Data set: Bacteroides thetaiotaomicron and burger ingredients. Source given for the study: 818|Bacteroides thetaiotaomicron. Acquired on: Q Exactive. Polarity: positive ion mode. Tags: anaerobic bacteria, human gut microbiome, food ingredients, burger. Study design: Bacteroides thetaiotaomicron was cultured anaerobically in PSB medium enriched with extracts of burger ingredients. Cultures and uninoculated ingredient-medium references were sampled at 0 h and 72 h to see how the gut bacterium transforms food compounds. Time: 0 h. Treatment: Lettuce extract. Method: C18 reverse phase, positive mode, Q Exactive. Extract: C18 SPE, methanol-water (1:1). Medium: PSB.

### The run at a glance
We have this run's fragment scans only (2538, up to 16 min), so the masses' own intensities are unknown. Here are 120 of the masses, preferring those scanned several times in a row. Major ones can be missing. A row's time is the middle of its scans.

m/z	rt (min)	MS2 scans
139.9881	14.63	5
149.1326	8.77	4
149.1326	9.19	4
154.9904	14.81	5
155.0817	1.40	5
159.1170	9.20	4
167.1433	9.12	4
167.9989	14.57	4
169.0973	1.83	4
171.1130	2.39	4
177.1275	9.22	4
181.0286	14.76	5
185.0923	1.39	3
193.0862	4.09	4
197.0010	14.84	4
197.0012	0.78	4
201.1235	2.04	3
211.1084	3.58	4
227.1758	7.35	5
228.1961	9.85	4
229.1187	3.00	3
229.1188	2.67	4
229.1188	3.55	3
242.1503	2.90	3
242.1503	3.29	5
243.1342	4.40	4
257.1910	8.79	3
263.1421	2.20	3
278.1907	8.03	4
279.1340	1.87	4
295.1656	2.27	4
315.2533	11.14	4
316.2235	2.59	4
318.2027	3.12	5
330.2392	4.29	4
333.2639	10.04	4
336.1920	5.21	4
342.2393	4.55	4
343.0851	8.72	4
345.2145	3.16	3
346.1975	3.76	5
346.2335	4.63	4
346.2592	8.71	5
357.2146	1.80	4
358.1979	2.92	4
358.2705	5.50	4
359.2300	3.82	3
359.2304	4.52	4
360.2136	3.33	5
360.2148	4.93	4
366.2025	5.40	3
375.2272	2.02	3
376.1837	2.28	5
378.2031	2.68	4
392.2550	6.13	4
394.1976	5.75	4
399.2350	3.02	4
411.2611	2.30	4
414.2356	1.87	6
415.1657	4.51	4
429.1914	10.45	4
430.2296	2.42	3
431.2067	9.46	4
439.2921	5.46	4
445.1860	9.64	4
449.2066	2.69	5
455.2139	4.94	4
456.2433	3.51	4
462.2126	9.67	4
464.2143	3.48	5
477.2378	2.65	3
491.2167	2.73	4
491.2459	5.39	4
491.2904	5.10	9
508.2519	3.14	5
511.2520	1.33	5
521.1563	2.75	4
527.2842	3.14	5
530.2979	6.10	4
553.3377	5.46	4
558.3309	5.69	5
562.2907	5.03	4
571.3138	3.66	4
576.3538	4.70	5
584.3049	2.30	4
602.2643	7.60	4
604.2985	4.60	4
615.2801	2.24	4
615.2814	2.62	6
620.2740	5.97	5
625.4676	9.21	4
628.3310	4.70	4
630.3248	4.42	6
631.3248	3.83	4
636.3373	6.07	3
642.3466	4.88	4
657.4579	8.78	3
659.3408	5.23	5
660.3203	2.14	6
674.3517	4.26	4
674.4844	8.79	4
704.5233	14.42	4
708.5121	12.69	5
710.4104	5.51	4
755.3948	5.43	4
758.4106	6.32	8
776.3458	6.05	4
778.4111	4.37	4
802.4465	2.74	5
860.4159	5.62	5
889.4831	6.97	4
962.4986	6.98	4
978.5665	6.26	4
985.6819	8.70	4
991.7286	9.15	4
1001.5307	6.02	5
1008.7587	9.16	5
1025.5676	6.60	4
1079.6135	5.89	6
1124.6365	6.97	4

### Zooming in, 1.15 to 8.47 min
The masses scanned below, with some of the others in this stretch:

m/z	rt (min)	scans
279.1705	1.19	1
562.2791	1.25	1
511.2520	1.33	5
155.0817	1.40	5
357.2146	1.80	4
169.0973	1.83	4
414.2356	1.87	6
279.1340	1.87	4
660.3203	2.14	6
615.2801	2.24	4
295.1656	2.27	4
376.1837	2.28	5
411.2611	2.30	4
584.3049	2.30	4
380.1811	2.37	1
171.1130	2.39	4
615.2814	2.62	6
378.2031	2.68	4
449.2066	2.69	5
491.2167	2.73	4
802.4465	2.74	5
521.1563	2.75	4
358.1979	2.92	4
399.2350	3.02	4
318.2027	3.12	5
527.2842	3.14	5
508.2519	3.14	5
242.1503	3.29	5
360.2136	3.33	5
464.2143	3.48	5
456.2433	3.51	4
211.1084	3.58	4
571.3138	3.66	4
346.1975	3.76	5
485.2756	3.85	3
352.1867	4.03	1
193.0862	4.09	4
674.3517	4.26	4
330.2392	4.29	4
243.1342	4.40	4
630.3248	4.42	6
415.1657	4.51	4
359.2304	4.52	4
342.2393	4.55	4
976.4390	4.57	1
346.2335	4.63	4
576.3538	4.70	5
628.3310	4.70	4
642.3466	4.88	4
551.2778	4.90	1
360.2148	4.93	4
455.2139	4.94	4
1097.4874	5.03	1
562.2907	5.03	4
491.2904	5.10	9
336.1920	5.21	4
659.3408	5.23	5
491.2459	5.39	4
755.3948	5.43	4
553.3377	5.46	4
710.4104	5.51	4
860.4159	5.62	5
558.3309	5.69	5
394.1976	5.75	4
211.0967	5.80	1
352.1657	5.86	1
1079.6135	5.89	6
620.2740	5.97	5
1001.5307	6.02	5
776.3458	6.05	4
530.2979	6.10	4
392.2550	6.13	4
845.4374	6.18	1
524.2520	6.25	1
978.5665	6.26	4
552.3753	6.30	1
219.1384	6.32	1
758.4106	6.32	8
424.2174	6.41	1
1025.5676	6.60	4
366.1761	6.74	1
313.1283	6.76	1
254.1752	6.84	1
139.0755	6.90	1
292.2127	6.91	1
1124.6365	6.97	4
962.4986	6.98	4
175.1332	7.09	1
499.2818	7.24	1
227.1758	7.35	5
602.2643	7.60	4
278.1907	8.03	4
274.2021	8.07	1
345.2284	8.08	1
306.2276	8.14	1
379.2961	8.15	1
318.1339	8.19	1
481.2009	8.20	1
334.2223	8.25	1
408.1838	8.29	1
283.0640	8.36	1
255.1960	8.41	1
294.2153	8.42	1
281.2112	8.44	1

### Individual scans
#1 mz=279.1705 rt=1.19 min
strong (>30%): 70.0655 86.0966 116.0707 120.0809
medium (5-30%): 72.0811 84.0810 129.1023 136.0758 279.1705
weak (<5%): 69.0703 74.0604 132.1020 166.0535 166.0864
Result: [M+H]+ of C15H22N2O3; a weak lead is H-Leu-Phe-OH, CC(C)CC(N)C(=O)NC(Cc1ccccc1)C(=O)O or something close to it. Likely class: Carboxylic acids and derivatives.
Ranked candidates for C15H22N2O3 [M+H]+: H-Leu-Phe-OH, CC(C)CC(N)C(=O)NC(Cc1ccccc1)C(=O)O 0.15 | Phenylalanylisoleucine, CCC(C)C(NC(=O)C(N)Cc1ccccc1)C(=O)O 0.11 | H-Ile-Phe, CCC(C)C(N)C(=O)NC(Cc1ccccc1)C(=O)O 0.08 | H-Phe-Leu-OH, CC(C)CC(NC(=O)C(N)Cc1ccccc1)C(=O)O 0.03 | something else 0.63

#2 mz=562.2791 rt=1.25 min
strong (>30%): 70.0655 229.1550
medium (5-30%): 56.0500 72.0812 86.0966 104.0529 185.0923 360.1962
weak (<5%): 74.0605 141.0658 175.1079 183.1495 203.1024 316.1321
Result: Small ions: 86.0966 C5H12N+, 72.0812 C4H10N+, 70.0655 C4H8N+, 56.0500 C3H6N+. Possible markers: 70.0655 (proline immonium). No confident formula. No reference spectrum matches.

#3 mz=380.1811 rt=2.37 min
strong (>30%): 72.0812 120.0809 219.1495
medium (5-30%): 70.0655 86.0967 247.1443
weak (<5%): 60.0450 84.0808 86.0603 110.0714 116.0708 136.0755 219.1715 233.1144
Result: [M+H]+ of C18H25N3O6; a weak lead is Val-Phe-Asp, CC(C)C(N)C(=O)NC(Cc1ccccc1)C(=O)NC(CC(=O)O)C(=O)O or something close to it. Likely class: Polypeptides.

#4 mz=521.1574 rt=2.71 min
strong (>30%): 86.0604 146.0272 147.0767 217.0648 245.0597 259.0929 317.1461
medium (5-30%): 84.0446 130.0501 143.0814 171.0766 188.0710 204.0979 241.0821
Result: Small ions: 171.0766 C7H11N2O3+, 147.0767 C5H11N2O3+, 130.0501 C5H8NO3+, 86.0604 C4H8NO+, 84.0446 C4H6NO+. Possible markers: 84.0446 (glutamate or glutamine fragment). No confident formula. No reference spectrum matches.

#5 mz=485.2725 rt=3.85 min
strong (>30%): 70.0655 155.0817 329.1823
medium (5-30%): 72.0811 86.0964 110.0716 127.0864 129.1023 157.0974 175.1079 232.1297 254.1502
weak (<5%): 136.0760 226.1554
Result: Ion formula probably C21H37N6O7+. The call may need more than this one scan.
Ranked candidates for C21H36N6O7 [M+H]+: CCC(C)C(NC(=O)C1CCCN1C(=O)C(CCC(N)=O)NC(=O)C(N)CCC(N)=O)C(=O)O (in silico) 0.07 | CC(C)CC(NC(=O)C1CCCN1C(=O)C(CCC(N)=O)NC(=O)C(N)CCC(N)=O)C(=O)O (in silico) 0.04 | something else 0.89

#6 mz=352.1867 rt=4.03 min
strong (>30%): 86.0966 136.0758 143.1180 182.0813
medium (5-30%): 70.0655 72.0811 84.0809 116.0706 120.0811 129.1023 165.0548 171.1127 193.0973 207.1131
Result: C17H26N3O5+; most likely C17H25N3O5 as [M+H]+. No structure assigned.
Ranked candidates for C17H25N3O5 [M+H]+: Gly-Leu-Tyr, CC(C)CC(NC(=O)CN)C(=O)NC(Cc1ccc(O)cc1)C(=O)O 0.20 | Gly-Ile-Tyr, CCC(C)C(NC(=O)CN)C(=O)NC(Cc1ccc(O)cc1)C(=O)O 0.12 | something else 0.68

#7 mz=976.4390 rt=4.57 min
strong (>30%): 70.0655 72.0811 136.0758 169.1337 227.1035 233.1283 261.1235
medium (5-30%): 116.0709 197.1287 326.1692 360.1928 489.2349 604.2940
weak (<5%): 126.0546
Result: Small ions: 169.1337 C9H17N2O+, 136.0758 C8H10NO+, 116.0709 C5H10NO2+, 72.0811 C4H10N+, 70.0655 C4H8N+. Possible markers: 136.0758 (tyrosine immonium), 70.0655 (proline immonium). No confident formula. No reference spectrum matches.

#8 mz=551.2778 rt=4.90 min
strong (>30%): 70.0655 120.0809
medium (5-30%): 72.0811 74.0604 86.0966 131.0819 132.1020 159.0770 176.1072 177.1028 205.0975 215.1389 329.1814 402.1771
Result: Small ions: 132.1020 C6H14NO2+, 120.0809 C8H10N+, 86.0966 C5H12N+, 74.0604 C3H8NO+, 70.0655 C4H8N+. Possible markers: 120.0809 (phenylalanine immonium), 86.0966 (leucine or isoleucine immonium), 70.0655 (proline immonium). No confident formula. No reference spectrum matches.

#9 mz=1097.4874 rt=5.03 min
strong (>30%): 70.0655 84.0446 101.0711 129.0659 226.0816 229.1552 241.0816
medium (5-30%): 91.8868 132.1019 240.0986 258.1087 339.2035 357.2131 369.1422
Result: Small ions: 132.1019 C6H14NO2+, 129.0659 C5H9N2O2+, 101.0711 C4H9N2O+, 84.0446 C4H6NO+, 70.0655 C4H8N+. Possible markers: 84.0446 (glutamate or glutamine fragment), 70.0655 (proline immonium). No confident formula. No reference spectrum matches.

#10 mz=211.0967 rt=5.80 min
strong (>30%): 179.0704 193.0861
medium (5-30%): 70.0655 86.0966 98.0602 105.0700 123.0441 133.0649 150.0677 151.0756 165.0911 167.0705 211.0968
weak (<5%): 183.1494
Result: C11H15O4+ fits the precursor's mass; [M+H]+ of C11H14O4. Structure not assigned.

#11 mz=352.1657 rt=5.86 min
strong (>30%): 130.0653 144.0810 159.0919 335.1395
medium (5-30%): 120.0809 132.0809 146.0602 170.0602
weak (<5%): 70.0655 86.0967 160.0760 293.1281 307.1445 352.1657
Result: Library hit: Trp-Phe; C20H21N3O3; [M+H]+; NC(Cc1c[nH]c2ccccc12)C(=O)NC(Cc1ccccc1)C(=O)O. Compound class: Organic acids and derivatives > Carboxylic acids and derivatives.

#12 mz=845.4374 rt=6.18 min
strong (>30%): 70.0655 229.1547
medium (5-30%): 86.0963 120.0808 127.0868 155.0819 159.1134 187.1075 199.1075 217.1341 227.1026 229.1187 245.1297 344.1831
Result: C40H61N8O12+; most likely C40H60N8O12 as [M+H]+. No structure assigned.

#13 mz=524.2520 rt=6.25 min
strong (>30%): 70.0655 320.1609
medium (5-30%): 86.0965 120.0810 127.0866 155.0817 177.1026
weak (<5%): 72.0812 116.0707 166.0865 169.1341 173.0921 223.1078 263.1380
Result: C27H34N5O6+; most likely C27H33N5O6 as [M+H]+. No structure assigned. Likely class: Polypeptides.
Ranked candidates for C27H33N5O6 [M+H]+: NCC(=O)NC(Cc1ccccc1)C(=O)N1CCCC1C(=O)NCC(=O)NC(Cc1ccccc1)C(=O)O (in silico) 0.21 | something else 0.79

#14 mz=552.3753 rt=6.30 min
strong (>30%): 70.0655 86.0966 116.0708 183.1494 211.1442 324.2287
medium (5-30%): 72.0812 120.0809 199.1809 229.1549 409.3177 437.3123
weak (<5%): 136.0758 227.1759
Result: C28H50N5O6+; most likely C28H49N5O6 as [M+H]+. No structure assigned.
Ranked candidates for C28H49N5O6 [M+H]+: CC(C)CC(N)C(=O)N1CCCC1C(=O)NC(CC(C)C)C(=O)N1CCCC1C(=O)NC(CC(C)C)C(=O)O 0.22 | CCC(C)C(N)C(=O)N1CCCC1C(=O)NC(C(=O)N1CCCC1C(=O)NC(C(=O)O)C(C)CC)C(C)CC (in silico) 0.14 | something else 0.64

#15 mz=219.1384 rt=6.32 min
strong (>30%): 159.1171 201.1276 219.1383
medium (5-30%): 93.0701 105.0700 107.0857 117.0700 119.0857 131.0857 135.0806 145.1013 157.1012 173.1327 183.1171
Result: The ion is C14H19O2+.

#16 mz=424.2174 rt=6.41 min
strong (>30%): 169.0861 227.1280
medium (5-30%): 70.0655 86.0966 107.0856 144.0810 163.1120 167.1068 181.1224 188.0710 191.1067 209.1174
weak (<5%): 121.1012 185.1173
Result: C18H34NO10+; most likely C18H30O10 as [M+NH4]+. No structure assigned.

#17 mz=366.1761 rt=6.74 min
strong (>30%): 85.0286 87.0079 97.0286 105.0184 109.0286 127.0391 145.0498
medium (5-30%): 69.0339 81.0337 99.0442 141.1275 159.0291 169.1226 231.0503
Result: C15H28NO9+; most likely C15H24O9 as [M+NH4]+. No structure assigned.
Ranked candidates for C15H24O9 [M+NH4]+: CCC=CCCOC1OC(COC(=O)CC(=O)O)C(O)C(O)C1O 0.43 | something else 0.57

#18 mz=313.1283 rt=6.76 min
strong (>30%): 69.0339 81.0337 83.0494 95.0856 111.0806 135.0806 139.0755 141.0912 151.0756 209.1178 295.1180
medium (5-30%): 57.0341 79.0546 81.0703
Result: The ion is C15H21O7+.

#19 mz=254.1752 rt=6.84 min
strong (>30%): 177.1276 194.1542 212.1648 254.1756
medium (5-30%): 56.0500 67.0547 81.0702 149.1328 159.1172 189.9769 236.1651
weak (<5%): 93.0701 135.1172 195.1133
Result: The ion is C14H24NO3+.

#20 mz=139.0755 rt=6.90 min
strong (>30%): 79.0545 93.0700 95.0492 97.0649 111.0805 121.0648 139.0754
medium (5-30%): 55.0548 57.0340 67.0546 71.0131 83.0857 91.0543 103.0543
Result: The ion is C8H11O2+.

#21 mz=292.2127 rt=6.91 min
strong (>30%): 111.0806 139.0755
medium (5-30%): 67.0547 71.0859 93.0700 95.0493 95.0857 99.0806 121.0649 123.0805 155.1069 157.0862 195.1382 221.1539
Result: C14H30NO5+; most likely C14H26O5 as [M+NH4]+. No structure assigned.
Ranked candidates for C14H26O5 [M+NH4]+: CCCCCC(O)C1CC(O)C(CCCC(=O)O)O1 0.15 | something else 0.85

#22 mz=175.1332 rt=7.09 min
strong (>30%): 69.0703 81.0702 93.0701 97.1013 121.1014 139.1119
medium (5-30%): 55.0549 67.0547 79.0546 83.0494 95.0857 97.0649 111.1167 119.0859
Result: C9H19O3+; most likely C9H18O3 as [M+H]+. No structure assigned.
Ranked candidates for C9H18O3 [M+H]+: 9-Hydroxynonanoic acid, O=C(O)CCCCCCCCO 0.11 | Nonanoic acid, 3-hydroxy-, (S)-, CCCCCCC(O)CC(=O)O 0.04 | something else 0.85

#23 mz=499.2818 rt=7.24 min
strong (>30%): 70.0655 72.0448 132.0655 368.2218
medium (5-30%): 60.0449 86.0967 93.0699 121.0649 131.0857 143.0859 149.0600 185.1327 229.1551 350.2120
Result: Small ions: 132.0655 C5H10NO3+, 121.0649 C8H9O+, 86.0967 C5H12N+, 72.0448 C3H6NO+, 70.0655 C4H8N+. Possible markers: 86.0967 (leucine or isoleucine immonium), 70.0655 (proline immonium). Ranked ion formulas (unconfirmed): C28H39N2O6+, score 0.14. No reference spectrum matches.

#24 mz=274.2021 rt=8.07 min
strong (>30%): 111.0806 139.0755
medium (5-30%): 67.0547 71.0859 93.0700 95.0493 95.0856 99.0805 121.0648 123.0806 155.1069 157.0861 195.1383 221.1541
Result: C14H28NO4+; most likely C14H24O4 as [M+NH4]+. No structure assigned.

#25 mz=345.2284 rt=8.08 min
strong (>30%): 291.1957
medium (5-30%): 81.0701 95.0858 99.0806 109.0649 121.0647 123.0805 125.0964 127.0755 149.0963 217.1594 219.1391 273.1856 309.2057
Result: C18H33O6+; most likely C18H32O6 as [M+H]+. No structure assigned.
Ranked candidates for C18H32O6 [M+H]+: delta14-9-PhytoF, CCC(O)C=CC(O)C1CC(O)C(CCCCCCCC(=O)O)O1 0.10 | delta14-10-PhytoF, CCC(O)C=CC1OC(C(O)CCCCCCCC(=O)O)CC1O 0.05 | FA 18:2+4O, CCC(O)C1CC(O)C(C=CC(O)CCCCCCCC(=O)O)O1 0.05 | something else 0.80

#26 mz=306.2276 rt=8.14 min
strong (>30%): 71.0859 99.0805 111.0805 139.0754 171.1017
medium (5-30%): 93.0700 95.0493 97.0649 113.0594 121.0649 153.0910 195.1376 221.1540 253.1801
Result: C15H32NO5+; most likely C15H28O5 as [M+NH4]+. No structure assigned.

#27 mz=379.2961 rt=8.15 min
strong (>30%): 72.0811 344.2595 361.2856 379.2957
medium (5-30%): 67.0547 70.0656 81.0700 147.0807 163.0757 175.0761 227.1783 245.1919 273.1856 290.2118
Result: C22H39N2O3+; most likely C22H38N2O3 as [M+H]+. No structure assigned.

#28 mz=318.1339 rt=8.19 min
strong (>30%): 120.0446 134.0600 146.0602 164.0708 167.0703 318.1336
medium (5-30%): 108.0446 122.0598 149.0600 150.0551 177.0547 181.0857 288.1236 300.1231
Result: C17H20NO5+; most likely C17H19NO5 as [M+H]+. No structure assigned.

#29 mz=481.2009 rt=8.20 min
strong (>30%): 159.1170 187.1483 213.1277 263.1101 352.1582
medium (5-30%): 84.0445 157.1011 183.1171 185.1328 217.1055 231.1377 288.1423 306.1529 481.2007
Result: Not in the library, but it fragments like a known compound (C=C1CCC2C(CSCC(NC(=O)CCC(N)C(=O)O)C(=O)NCC(=O)O)C(=O)OC2C2C(=C)CCC12) offset by -57.0215 = -C2H3NO. Ion C23H33N2O7S+, neutral C23H32N2O7S. Treat the relationship as a lead only.

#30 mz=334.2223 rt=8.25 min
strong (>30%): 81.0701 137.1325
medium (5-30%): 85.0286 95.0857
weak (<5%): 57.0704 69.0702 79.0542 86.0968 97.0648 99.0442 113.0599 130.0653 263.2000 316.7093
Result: C16H32NO6+; most likely C16H28O6 as [M+NH4]+. No structure assigned.
Ranked candidates for C16H28O6 [M+NH4]+: linalool glucoside, C=CC(C)(CCC=C(C)C)OC1OC(CO)C(O)C(O)C1O 0.09 | Geranyl beta-D-glucopyranoside, CC(C)=CCCC(C)=CCOC1OC(CO)C(O)C(O)C1O 0.06 | something else 0.85

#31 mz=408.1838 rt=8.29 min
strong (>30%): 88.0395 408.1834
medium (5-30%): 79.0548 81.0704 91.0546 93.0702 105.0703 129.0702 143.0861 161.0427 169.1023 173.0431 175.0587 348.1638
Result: Mass differences fit C2H4O2 to 348.1638. Small ions: 143.0861 C11H11+, 129.0702 C10H9+, 105.0703 C8H9+, 93.0702 C7H9+, 88.0395 C3H6NO2+. No confident formula. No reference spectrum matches.

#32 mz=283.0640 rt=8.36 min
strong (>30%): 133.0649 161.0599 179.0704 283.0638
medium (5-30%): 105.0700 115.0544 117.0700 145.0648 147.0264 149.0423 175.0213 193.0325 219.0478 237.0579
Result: Level 4: C13H14O5S | [M+H]+.

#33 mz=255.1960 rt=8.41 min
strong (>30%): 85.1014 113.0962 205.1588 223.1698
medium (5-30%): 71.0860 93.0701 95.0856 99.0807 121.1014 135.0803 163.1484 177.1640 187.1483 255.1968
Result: The ion is C15H27O3+.

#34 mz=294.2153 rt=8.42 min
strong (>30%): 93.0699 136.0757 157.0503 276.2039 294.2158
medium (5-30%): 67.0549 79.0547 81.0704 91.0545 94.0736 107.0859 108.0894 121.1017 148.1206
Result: Mass differences fit H2O to 276.2039. Small ions: 93.0699 C7H9+, 91.0545 C7H7+, 81.0704 C6H9+, 79.0547 C6H7+, 67.0549 C5H7+. Possible markers: 91.0545 (benzyl or tropylium). No confident formula. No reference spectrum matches.

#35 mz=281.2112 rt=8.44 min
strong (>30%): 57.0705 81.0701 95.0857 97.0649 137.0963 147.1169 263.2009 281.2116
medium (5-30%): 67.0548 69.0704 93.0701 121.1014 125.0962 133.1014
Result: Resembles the [M+H-2H2O]+ spectrum of FA 18:2;O3 (m/z 293.2111); the precursor differs by -C. That gives C17H29O3+. The formula is firmer than the structure.

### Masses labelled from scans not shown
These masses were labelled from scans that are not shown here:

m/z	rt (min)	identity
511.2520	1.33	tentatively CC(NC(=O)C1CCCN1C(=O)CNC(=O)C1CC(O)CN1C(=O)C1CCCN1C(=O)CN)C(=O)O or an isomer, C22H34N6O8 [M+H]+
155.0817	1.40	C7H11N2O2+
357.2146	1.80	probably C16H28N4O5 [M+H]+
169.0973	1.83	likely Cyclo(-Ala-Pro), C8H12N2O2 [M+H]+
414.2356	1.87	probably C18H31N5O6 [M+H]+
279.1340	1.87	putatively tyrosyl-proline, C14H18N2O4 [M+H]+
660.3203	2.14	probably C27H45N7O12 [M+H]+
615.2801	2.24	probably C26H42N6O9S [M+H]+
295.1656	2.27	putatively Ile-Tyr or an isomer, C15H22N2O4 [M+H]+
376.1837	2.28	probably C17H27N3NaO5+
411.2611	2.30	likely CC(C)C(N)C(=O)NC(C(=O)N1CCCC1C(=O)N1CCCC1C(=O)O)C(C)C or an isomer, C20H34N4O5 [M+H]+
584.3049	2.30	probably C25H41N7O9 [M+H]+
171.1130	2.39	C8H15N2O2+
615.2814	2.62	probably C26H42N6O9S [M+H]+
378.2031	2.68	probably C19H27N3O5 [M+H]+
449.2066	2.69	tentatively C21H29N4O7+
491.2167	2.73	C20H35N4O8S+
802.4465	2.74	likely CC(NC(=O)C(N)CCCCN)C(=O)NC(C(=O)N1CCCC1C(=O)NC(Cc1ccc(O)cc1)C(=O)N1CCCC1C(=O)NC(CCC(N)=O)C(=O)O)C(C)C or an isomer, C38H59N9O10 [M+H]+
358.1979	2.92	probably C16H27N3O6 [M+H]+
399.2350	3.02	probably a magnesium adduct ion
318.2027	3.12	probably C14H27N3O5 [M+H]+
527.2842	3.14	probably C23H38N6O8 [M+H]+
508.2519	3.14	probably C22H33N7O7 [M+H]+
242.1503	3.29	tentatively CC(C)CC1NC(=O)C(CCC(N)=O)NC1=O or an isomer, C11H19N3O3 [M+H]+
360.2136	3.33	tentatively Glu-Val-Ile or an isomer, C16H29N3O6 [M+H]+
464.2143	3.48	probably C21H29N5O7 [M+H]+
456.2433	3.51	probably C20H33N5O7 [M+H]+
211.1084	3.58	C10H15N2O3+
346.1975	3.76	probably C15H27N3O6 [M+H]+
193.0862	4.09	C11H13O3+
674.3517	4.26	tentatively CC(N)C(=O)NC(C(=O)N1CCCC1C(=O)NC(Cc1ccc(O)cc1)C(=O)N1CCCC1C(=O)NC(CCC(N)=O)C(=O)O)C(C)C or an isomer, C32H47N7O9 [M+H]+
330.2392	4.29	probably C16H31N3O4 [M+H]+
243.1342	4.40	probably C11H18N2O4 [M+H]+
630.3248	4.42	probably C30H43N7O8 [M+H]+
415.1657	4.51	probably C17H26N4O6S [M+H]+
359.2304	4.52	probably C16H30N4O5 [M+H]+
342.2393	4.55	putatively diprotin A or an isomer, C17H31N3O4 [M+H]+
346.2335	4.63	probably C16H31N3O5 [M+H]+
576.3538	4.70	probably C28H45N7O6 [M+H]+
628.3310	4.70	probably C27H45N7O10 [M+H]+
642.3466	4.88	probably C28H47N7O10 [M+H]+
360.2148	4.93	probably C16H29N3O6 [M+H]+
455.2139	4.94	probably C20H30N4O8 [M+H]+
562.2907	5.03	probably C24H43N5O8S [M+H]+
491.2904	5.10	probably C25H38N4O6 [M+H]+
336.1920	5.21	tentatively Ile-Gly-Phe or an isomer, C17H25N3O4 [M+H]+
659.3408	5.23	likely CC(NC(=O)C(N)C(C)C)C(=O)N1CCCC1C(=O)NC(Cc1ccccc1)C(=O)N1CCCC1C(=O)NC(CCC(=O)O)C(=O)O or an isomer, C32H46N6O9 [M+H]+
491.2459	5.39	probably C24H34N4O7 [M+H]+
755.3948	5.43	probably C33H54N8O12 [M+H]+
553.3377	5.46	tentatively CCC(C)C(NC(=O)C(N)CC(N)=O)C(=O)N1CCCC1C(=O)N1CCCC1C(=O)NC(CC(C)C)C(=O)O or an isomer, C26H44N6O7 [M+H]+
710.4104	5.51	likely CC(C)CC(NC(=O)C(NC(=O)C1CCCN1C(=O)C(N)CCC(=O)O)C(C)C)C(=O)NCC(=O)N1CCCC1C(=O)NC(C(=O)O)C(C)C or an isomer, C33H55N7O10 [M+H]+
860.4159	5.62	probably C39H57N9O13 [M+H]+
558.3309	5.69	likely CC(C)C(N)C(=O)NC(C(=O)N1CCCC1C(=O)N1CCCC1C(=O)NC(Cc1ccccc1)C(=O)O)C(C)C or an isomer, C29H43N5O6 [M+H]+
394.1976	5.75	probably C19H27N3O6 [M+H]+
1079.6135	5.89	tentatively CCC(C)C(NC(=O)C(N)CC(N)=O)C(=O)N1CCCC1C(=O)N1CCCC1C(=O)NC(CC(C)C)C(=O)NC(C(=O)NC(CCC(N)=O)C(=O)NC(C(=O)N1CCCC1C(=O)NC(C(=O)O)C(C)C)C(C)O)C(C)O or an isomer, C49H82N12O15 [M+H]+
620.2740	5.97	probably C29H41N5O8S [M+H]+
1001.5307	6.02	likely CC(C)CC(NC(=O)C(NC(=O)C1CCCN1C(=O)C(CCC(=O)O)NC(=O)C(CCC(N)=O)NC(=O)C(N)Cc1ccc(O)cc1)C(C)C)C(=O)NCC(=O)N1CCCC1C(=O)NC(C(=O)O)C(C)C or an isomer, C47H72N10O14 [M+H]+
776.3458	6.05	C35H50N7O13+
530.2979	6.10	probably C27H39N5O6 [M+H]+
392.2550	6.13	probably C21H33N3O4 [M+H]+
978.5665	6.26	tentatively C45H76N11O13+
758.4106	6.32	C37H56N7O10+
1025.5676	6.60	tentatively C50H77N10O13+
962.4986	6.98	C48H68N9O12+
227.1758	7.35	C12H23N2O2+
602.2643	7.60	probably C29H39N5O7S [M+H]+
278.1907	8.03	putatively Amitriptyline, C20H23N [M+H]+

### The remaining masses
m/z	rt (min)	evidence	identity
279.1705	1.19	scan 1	tentatively H-Leu-Phe-OH or an isomer, C15H22N2O3 [M+H]+
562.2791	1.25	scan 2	unlabelled
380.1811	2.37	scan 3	tentatively Val-Phe-Asp or an isomer, C18H25N3O6 [M+H]+
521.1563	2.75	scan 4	unlabelled
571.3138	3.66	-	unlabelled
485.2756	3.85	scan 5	tentatively C21H37N6O7+
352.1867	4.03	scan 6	probably C17H25N3O5 [M+H]+
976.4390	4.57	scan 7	unlabelled
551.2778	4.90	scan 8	unlabelled
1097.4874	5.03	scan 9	unlabelled
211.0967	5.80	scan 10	probably C11H14O4 [M+H]+
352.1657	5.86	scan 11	putatively Trp-Phe, C20H21N3O3 [M+H]+
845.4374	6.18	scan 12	probably C40H60N8O12 [M+H]+
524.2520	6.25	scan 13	probably C27H33N5O6 [M+H]+
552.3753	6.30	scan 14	probably C28H49N5O6 [M+H]+
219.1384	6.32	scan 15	C14H19O2+
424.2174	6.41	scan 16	probably C18H30O10 [M+NH4]+
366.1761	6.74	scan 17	probably C15H24O9 [M+NH4]+
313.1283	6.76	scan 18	C15H21O7+
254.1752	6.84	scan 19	C14H24NO3+
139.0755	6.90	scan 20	C8H11O2+
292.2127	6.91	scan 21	probably C14H26O5 [M+NH4]+
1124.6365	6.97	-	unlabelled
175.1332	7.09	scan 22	probably C9H18O3 [M+H]+
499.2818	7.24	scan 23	unlabelled
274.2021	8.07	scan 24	probably C14H24O4 [M+NH4]+
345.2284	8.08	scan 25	probably C18H32O6 [M+H]+
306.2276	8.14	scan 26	probably C15H28O5 [M+NH4]+
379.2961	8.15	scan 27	probably C22H38N2O3 [M+H]+
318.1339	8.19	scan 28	probably C17H19NO5 [M+H]+
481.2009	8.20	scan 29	C23H33N2O7S+
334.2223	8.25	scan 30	probably C16H28O6 [M+NH4]+
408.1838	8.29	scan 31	unlabelled
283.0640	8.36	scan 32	probably C13H14O5S [M+H]+
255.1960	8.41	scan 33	C15H27O3+
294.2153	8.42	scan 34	unlabelled
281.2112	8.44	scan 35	C17H29O3+